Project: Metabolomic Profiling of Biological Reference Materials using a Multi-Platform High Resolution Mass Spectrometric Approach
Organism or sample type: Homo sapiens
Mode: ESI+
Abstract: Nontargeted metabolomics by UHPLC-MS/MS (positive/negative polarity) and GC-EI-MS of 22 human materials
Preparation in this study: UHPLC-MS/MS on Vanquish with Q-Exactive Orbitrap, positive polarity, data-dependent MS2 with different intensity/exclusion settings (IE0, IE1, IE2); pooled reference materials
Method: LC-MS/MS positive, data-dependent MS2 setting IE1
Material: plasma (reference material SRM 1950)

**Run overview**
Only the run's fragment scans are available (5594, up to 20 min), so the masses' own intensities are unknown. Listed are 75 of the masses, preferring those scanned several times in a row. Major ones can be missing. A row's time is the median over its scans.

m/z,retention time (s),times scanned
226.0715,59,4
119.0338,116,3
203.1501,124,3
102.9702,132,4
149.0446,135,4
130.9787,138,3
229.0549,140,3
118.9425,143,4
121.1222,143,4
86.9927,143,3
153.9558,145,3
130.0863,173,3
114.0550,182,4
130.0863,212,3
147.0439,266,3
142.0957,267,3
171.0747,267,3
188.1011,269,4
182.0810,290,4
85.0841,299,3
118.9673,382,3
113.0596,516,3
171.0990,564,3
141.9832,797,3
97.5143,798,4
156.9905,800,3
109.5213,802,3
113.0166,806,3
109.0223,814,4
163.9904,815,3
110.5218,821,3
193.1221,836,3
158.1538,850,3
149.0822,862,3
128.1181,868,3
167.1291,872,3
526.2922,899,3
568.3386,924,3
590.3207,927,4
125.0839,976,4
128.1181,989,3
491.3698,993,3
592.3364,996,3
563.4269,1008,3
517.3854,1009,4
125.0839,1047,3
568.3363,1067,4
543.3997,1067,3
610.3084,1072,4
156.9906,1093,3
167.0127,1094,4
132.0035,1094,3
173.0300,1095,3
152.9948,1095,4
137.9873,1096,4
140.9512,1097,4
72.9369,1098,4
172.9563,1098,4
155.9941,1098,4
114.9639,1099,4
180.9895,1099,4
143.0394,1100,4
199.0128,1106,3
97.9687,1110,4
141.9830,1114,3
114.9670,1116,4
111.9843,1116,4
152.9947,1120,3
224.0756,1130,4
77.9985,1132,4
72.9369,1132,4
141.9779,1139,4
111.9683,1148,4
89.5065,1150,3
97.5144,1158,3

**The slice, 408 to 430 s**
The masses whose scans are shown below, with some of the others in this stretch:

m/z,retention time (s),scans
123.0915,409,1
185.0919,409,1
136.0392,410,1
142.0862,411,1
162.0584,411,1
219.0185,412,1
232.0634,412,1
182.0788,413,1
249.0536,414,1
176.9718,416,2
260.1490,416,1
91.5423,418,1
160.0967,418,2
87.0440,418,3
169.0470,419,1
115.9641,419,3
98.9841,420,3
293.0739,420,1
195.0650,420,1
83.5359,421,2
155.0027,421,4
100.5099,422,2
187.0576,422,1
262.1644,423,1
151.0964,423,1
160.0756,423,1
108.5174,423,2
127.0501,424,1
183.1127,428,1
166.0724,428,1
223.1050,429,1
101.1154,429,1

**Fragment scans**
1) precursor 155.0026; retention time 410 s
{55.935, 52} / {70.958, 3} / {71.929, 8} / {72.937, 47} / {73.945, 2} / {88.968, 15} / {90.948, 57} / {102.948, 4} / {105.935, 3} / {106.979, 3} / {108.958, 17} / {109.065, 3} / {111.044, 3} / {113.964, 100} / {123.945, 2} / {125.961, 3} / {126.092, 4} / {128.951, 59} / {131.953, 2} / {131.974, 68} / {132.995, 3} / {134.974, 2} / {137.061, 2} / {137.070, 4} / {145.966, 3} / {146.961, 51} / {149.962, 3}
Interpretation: Likely inorganic or metal-containing ion.

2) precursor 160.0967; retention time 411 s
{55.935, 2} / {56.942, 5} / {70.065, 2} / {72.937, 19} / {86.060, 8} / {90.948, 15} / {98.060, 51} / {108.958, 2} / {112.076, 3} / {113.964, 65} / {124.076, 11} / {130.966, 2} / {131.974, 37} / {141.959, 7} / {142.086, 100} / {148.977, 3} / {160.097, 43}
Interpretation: Likely formula C7H13NO3 ([M+H]+, ion C7H14NO3+). A better scan would help confirm this.
Structure candidates for C7H13NO3 [M+H]+, most likely first: 1-(2,3-dihydroxypropyl)pyrrolidin-2-one, O=C1CCCN1CC(O)CO (in silico): 0.15; other: 0.85
Peak formulas, by exact mass: m/z 86.060 C4H8NO+ (loss of C3H6O2); m/z 98.060 C5H8NO+ (loss of C2H6O2); m/z 124.076 C7H10NO+ (loss of 2 H2O); m/z 142.086 C7H12NO2+ (loss of H2O); m/z 160.097 precursor

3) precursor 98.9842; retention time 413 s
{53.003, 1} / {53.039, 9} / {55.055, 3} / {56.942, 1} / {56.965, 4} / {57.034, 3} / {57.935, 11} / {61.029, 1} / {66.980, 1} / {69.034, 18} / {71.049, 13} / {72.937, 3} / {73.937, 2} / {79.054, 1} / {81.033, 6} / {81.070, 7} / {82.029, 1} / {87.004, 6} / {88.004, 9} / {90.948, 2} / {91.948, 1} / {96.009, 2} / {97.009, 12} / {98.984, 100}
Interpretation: Unassigned.

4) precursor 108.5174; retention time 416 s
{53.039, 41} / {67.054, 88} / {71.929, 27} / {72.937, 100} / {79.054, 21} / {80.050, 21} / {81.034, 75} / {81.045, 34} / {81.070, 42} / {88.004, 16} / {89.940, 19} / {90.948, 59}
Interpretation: Unknown.

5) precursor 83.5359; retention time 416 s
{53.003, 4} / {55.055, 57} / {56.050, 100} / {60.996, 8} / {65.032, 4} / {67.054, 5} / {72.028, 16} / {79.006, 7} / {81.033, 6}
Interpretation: Not annotated.

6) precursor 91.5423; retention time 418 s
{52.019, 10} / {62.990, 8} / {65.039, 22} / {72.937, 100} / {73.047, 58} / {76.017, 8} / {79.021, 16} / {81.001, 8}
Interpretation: No annotation.

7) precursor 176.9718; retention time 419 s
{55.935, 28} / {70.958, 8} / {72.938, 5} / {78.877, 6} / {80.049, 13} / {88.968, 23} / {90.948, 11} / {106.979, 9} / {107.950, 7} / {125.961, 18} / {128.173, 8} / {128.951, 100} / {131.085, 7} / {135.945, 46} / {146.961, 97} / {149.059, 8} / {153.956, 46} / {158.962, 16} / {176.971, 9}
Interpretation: Likely inorganic or metal-containing ion.

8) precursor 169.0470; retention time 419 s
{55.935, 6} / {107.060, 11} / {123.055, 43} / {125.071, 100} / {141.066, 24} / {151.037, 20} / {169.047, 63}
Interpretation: Ion formula probably C6H10NaO4+. This ion alone may not settle the call.

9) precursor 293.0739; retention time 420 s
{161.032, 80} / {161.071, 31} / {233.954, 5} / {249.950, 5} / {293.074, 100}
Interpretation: Ion formula probably C11H14N2NaO6+. This ion alone may not settle the call.
Peak formulas, by exact mass: m/z 161.032 C6H6N2NaO2+; m/z 161.071 C9H9N2O+; m/z 293.074 precursor

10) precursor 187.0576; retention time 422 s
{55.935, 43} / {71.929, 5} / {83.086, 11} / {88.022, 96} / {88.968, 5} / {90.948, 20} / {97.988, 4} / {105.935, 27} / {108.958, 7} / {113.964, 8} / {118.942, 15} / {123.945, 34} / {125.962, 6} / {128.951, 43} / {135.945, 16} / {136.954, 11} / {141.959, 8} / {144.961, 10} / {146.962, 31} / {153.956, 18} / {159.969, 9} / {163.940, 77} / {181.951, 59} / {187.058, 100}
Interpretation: Ion formula probably C6H12NaO5+. This spectrum alone may not be enough to confirm it. Some main peaks are unassigned, so the spectrum may be mixed.

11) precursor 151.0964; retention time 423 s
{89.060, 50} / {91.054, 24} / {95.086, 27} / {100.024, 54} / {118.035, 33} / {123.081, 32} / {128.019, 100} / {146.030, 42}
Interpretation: The ion is C6H15O4+.

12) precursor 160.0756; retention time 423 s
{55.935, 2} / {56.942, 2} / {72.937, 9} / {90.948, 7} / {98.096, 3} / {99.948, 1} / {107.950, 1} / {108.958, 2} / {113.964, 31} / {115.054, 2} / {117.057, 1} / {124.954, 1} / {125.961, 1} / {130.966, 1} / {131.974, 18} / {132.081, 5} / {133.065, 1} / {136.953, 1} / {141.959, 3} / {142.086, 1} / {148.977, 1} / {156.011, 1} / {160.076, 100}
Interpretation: The ion is C10H10NO+. A better scan would help confirm this.

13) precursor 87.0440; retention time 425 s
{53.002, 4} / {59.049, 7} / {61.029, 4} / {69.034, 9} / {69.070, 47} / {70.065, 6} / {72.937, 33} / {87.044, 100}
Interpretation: Mass differences fit H2O to 69.034, CO to 59.049. Fragments with one fitting formula: 69.034 C4H5O+, 61.029 C2H5O2+, 59.049 C3H7O+.

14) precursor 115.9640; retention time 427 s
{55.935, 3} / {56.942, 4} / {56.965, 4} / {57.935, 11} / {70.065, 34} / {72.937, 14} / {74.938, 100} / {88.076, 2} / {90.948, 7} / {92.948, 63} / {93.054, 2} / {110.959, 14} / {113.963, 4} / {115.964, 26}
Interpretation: Reads as nickel adduct ion (NiC2H4NO+).

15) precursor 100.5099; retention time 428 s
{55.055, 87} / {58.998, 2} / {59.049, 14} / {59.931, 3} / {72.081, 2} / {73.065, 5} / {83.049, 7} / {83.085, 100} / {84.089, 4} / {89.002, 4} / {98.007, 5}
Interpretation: No annotation.

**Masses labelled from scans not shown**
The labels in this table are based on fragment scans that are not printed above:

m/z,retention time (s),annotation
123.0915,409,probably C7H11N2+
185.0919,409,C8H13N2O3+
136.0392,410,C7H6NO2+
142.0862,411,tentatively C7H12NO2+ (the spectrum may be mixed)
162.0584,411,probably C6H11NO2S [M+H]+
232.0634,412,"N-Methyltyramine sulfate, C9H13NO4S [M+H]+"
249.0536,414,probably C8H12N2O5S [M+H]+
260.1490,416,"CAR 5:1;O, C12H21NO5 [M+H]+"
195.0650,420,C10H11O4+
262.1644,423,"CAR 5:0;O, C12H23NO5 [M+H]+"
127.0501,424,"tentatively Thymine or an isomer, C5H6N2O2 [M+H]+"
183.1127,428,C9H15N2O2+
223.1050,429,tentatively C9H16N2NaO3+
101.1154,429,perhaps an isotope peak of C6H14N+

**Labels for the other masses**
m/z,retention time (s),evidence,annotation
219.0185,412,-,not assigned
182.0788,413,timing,probably [M+Na]+ of the molecule that gives 160.0967 (C7H13NO3)
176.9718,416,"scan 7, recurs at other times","probably an inorganic or metal-containing ion (perhaps background, or a peak's tail)"
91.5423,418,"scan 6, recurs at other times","not assigned (perhaps background, or a peak's tail)"
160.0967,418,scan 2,probably C7H13NO3 [M+H]+
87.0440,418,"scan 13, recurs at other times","not assigned (perhaps background, or a peak's tail)"
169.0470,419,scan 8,tentatively C6H10NaO4+
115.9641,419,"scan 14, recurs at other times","probably a nickel adduct ion (perhaps background, or a peak's tail)"
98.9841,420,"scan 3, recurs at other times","not assigned (perhaps background, or a peak's tail)"
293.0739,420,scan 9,tentatively C11H14N2NaO6+
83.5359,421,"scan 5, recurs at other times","not assigned (perhaps background, or a peak's tail)"
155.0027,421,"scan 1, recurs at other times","probably an inorganic or metal-containing ion (perhaps background, or a peak's tail)"
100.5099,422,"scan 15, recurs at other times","not assigned (perhaps background, or a peak's tail)"
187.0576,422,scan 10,tentatively C6H12NaO5+ (the spectrum may be mixed)
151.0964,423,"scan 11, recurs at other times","probably C6H15O4+ (perhaps background, or a peak's tail)"
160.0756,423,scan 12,probably C10H10NO+
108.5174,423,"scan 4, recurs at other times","not assigned (perhaps background, or a peak's tail)"
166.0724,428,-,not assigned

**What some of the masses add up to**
- At 418 s, 2 masses probably come from one molecule, C7H13NO3: 160.0967 [M+H]+ and 182.0788 [M+Na]+.